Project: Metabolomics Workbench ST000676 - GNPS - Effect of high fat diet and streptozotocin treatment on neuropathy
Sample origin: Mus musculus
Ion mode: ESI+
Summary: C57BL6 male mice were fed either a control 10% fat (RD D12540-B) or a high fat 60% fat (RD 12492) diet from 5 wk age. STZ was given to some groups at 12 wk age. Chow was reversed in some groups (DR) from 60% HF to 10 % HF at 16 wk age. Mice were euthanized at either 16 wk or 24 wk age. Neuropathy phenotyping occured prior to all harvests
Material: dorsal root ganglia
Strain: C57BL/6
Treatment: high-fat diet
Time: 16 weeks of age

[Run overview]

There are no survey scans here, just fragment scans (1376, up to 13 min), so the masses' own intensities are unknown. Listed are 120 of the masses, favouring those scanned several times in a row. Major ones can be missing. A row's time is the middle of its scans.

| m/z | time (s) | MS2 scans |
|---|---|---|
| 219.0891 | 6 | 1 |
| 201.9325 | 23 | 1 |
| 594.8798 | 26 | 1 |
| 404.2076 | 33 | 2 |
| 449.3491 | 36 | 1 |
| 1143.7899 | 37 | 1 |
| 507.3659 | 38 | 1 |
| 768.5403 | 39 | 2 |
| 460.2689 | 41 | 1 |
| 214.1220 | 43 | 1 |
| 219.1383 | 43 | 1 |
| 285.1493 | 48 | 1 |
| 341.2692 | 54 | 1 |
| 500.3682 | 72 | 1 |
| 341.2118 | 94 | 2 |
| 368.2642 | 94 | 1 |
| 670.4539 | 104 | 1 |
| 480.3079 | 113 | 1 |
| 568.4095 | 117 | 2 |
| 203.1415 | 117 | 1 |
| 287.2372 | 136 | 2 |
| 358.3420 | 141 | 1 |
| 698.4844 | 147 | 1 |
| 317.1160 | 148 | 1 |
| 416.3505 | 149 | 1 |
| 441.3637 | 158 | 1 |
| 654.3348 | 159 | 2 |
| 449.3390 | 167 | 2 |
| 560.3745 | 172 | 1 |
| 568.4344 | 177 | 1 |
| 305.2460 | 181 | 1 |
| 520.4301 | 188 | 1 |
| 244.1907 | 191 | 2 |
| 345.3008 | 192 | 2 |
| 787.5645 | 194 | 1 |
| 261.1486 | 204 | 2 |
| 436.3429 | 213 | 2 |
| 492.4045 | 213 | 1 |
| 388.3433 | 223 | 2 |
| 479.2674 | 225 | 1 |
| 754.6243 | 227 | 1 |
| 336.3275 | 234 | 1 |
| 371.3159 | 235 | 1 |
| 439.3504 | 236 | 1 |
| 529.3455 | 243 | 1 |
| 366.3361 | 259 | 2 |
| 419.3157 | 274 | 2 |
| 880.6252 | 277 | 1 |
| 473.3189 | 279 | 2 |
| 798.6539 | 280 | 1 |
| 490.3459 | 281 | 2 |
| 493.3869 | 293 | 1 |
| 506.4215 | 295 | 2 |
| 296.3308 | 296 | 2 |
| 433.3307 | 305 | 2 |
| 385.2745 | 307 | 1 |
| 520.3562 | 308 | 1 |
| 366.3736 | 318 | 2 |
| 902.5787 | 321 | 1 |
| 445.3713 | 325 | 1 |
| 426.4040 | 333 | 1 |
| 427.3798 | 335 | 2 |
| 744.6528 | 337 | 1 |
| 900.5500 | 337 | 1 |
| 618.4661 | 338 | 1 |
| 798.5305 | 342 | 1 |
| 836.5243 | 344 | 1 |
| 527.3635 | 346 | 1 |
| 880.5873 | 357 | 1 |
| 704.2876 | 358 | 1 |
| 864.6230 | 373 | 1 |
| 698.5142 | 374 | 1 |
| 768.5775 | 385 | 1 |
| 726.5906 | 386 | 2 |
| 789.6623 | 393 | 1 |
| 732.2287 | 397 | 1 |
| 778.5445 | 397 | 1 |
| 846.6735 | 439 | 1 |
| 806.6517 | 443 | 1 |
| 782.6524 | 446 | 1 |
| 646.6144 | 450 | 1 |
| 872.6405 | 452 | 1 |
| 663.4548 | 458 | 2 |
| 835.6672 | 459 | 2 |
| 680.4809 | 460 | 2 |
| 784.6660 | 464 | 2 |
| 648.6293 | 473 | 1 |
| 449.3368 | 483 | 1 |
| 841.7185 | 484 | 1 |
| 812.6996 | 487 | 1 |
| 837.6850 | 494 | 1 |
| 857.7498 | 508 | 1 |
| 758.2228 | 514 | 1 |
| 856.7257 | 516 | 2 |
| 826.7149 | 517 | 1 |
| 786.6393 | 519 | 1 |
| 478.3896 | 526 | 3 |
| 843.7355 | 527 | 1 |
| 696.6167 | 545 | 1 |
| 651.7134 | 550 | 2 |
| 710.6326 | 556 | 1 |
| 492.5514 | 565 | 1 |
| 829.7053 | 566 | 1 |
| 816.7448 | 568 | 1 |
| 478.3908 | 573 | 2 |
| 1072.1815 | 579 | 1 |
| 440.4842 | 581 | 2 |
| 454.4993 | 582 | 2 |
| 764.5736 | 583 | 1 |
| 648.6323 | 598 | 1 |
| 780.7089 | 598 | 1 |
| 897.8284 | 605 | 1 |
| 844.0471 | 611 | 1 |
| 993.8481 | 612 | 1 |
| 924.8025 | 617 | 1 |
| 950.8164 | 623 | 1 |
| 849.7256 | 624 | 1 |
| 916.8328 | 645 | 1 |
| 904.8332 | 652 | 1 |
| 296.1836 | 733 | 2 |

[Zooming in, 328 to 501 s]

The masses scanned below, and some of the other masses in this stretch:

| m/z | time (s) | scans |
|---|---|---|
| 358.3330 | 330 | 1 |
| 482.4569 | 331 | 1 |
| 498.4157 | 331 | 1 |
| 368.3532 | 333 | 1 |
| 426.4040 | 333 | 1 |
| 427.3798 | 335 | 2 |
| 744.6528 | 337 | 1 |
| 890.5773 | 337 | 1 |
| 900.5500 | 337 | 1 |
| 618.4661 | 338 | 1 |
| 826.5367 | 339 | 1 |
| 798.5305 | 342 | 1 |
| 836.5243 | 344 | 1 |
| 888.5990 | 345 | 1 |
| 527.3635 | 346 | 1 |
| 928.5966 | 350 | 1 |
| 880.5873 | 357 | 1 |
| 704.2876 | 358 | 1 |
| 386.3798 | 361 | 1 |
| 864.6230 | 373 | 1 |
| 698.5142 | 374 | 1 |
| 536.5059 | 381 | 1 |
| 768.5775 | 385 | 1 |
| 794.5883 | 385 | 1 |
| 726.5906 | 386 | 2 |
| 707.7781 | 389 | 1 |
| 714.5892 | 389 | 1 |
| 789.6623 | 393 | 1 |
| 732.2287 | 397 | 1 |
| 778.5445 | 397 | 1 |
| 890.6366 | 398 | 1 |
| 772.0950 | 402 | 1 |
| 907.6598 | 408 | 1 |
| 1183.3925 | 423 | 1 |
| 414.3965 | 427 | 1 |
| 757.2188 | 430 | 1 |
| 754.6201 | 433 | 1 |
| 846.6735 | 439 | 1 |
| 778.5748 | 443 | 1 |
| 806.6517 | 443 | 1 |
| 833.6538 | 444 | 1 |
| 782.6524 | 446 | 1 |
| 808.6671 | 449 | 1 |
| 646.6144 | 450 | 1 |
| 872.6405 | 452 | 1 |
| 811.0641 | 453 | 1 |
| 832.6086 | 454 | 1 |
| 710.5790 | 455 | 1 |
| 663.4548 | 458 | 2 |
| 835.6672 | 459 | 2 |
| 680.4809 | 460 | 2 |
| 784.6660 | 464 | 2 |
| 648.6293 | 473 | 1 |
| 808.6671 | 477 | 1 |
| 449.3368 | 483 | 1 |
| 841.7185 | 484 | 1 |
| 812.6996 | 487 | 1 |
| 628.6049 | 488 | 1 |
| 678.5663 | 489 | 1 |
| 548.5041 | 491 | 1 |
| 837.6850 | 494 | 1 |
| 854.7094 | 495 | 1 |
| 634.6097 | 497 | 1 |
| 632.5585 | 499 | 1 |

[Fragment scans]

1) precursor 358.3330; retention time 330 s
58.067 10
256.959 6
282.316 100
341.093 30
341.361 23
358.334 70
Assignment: Tentative composition C21H44NO3+. Estimated probability 0.63.

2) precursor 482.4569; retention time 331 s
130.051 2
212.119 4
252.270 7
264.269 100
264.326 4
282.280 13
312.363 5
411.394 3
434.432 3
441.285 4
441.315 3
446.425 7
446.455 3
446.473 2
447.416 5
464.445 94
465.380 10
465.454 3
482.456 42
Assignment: Assigned product ions: 464.445 C30H58NO2+, 312.363 C21H46N+, 282.280 C18H36NO+, 264.269 C18H34N+, 252.270 C17H34N+. Cer 18:1;O2/12:0, C30H59NO3, [M+H]+; ceramide by its class-specific fragments.

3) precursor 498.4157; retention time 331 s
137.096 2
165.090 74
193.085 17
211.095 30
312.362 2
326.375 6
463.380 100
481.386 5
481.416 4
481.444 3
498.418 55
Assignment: Assigned product ions: 481.386 C29H53O5+, 463.380 C29H51O4+, 211.095 C11H15O4+, 193.085 C11H13O3+, 165.090 C10H13O2+. Ion formula C29H56NO5+; adduct and structure open. Estimated probability 0.99.

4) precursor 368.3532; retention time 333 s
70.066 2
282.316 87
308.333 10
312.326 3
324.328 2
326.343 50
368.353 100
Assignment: Peaks explained: 326.343 C21H44NO+, 308.333 C21H42N+, 282.316 C19H40N+. Ion formula C23H46NO2+; adduct and structure open. Estimated probability 0.98.

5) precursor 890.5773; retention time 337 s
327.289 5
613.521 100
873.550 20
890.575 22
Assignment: Ion formula C46H85NO13P+; adduct and structure open. Estimated probability 0.99. Class: Glycerophospholipids.

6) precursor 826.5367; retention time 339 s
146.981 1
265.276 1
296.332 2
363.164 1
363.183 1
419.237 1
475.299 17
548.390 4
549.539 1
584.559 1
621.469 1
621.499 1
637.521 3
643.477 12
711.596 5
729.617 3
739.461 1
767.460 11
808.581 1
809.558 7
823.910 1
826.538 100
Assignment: Peaks explained: 767.460 C43H69NaO8P+, 475.299 C28H44O4P+. Ion C46H78NNaO8P+, likely [M+Na]+ of C46H78NO8P; structure open. Estimated probability 0.92. Class: Glycerophospholipids.

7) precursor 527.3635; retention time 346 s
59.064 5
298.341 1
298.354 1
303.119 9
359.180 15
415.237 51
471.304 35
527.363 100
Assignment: Tentative composition C33H52O3P+. Estimated probability 0.66. Class: Benzene and substituted derivatives.
Ranked candidates for C33H51O3P [M+H]+: CCCCC(CC)COp1oc2c(C)cc(C(C)(C)C)cc2c2cc(C(C)(C)C)cc(C(C)(C)C)c2o1 0.04 | CCCCOP1Oc2c(cc(C(C)(C)C)cc2C(C)(C)C)Cc2cc(C(C)(C)C)cc(C(C)(C)C)c2O1 (in silico) 0.03 | CC(C)(C)c1cc2c(c(C(C)(C)C)c1)OP(=O)(Oc1c(C(C)(C)C)cc(C(C)(C)C)cc1C(C)(C)C)C2 0.03 | CC(C)(C)OP1Oc2c(cc(C(C)(C)C)cc2C(C)(C)C)Cc2cc(C(C)(C)C)cc(C(C)(C)C)c2O1 0.03 | none of these 0.87

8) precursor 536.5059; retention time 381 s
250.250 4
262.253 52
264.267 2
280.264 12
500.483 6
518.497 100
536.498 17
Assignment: Tentative composition C34H66NO3+. This ion alone may not settle the call.

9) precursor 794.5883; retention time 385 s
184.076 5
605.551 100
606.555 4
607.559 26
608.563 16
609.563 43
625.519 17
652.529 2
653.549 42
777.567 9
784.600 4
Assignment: Fragment formulas: 777.567 C42H82O10P+, 653.549 C36H78O7P+, 608.563 C38H74NO4+, 605.551 C39H73O4+. The ion is best explained as C42H85NO10P+.

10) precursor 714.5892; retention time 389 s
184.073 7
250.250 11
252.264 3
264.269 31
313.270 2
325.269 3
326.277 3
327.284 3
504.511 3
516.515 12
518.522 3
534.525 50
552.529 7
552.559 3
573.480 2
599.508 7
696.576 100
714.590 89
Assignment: Lipid: HexCer 35:1;O2 (C41H79NO8, [M+H]+).

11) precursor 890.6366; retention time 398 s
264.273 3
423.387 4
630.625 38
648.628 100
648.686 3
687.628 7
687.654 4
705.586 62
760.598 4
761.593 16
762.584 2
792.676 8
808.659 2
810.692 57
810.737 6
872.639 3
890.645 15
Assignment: Fragment formulas: 792.676 C48H90NO7+, 648.628 C42H82NO3+. [M+H]+ of SHexCer 42:2;O2, C48H91NO11S. Estimated probability 0.91.

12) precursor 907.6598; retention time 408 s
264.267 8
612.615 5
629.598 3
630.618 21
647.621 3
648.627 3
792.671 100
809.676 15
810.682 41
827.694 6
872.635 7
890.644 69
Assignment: Ion C48H95N2O11S+, likely [M+NH4]+ of C48H91NO11S; structure open. This scan alone may not settle the call. Estimated probability 0.71.

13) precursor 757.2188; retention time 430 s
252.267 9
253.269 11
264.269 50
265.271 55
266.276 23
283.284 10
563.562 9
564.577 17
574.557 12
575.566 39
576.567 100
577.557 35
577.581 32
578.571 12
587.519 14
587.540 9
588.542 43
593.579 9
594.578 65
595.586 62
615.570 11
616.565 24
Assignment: Tentative composition C33H41O20+.

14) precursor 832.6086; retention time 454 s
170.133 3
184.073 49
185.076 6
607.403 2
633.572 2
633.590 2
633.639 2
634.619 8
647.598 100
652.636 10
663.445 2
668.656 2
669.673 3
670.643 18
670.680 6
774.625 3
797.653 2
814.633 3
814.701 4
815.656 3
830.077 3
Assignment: Lipid: PS 39:1 (C45H86NO10P, [M+H]+).

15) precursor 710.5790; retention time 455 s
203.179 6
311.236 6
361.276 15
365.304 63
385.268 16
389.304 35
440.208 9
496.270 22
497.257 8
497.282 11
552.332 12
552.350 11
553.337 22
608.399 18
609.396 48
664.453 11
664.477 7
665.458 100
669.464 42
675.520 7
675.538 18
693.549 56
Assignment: Precursor loses NH3 to 693.549, H2O + NH3 to 675.538.

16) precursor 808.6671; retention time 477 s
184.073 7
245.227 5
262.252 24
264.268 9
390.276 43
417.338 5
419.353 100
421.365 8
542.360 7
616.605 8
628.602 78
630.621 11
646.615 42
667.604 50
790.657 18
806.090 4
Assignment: Ion formula C48H90NO8+; adduct and structure open. Estimated probability 0.95.

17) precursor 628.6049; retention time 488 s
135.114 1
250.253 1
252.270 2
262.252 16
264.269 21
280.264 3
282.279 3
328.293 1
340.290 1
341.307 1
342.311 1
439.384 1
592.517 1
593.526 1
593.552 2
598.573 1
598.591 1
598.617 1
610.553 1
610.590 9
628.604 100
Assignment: Ion formula C42H78NO2+; adduct and structure open. Estimated probability 0.99.

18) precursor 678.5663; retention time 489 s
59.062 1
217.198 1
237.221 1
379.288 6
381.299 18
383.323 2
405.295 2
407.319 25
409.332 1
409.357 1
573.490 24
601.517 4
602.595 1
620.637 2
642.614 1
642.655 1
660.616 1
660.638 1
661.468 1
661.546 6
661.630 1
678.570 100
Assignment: Ion formula C41H76NO6+; adduct and structure open. This scan alone may not settle the call. Estimated probability 0.96.

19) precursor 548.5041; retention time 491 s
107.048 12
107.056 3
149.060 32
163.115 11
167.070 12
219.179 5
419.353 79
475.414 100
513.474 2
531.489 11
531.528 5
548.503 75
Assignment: Peaks explained: 475.414 C31H55O3+, 419.353 C27H47O3+. [M+NH4]+ of C35H62O3; probably Irganox 1076, CCCCCCCCCCCCCCCCCCOC(=O)CCc1cc(C(C)(C)C)c(O)c(C(C)(C)C)c1 or a near isomer. Estimated probability 0.76.

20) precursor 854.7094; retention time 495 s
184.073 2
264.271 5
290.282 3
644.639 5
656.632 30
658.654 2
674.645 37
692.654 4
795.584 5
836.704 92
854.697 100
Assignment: Precursor loses C6H12O6 to 674.645. Fragment formulas: 674.645 C44H84NO3+, 656.632 C44H82NO2+. Ion formula C50H96NO9+; adduct and structure open.

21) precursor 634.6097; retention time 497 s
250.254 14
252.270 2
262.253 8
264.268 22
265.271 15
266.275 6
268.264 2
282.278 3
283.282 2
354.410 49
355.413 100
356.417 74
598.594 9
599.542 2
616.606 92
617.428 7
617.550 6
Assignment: Fragment formulas: 616.606 C41H78NO2+, 354.410 C24H52N+, 264.268 C18H34N+, 250.254 C17H32N+. Ion formula C41H80NO3+; adduct and structure open.

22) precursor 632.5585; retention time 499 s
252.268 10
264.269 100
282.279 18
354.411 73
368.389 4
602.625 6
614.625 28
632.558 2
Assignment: Candidate ion formulas, none certain: C40H74NO4+ 0.31.

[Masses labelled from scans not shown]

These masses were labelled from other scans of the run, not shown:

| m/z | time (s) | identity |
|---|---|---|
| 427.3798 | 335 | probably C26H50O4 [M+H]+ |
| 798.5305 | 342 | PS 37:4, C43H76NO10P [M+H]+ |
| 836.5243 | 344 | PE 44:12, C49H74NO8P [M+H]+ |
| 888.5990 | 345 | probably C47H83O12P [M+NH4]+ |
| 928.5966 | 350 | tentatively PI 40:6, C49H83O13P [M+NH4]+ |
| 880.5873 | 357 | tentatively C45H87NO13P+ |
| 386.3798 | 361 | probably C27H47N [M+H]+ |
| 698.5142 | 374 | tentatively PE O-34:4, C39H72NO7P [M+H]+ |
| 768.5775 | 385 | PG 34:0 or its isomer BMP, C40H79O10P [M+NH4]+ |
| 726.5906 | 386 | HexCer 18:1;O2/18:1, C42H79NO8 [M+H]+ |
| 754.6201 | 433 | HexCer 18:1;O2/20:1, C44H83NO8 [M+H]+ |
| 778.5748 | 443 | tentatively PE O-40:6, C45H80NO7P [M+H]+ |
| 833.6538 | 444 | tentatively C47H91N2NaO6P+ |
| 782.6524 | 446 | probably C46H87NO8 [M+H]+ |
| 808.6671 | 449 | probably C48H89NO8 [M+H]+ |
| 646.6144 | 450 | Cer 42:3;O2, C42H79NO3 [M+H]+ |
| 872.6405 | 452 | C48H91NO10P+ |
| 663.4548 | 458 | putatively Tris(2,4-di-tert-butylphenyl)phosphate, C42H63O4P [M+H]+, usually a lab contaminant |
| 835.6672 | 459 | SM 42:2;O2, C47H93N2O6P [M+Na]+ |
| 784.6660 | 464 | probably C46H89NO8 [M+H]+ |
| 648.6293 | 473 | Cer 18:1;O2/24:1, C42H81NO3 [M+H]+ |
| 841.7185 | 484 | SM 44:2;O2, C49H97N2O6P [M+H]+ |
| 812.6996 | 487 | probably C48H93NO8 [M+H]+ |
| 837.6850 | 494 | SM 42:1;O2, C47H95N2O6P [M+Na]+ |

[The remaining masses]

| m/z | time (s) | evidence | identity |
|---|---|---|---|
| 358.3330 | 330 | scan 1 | tentatively C21H44NO3+ |
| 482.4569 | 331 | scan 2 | Cer 18:1;O2/12:0, C30H59NO3 [M+H]+ |
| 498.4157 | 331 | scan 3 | C29H56NO5+ |
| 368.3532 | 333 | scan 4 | C23H46NO2+ |
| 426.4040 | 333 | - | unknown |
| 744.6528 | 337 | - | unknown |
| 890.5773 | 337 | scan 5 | C46H85NO13P+ |
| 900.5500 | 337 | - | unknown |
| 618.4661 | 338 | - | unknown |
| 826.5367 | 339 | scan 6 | probably C46H78NO8P [M+Na]+ |
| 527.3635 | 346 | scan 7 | tentatively C33H52O3P+ |
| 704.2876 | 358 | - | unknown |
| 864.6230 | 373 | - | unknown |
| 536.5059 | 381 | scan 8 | tentatively C34H66NO3+ |
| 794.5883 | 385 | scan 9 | C42H85NO10P+ |
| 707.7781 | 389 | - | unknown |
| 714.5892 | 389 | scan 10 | HexCer 35:1;O2, C41H79NO8 [M+H]+ |
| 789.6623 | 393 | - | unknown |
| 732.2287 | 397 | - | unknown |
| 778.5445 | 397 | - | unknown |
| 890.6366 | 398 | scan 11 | SHexCer 42:2;O2, C48H91NO11S [M+H]+ |
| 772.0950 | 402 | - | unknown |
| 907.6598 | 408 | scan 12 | probably C48H91NO11S [M+NH4]+ |
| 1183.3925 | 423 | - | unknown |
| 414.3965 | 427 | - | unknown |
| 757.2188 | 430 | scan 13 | tentatively C33H41O20+ |
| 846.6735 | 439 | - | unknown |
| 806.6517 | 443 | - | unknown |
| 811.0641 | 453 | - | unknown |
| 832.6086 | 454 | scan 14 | PS 39:1, C45H86NO10P [M+H]+ |
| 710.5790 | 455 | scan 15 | unknown |
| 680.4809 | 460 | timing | probably [M+NH4]+ of the molecule that gives 663.4548 (putatively Tris(2,4-di-tert-butylphenyl)phosphate), usually a lab contaminant |
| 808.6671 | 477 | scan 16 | C48H90NO8+ |
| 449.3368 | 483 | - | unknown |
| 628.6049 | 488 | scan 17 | C42H78NO2+ |
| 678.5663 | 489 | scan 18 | probably C41H76NO6+ |
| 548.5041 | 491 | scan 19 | likely Irganox 1076 or an isomer, C35H62O3 [M+NH4]+, usually a lab contaminant |
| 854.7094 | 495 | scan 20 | probably C50H96NO9+ |
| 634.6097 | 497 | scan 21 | probably C41H80NO3+ |
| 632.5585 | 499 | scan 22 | unknown |

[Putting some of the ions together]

- At 458 s, 2 masses probably come from one molecule, putatively Tris(2,4-di-tert-butylphenyl)phosphate (C42H63O4P), usually a lab contaminant: 663.4548 [M+H]+ and 680.4809 [M+NH4]+.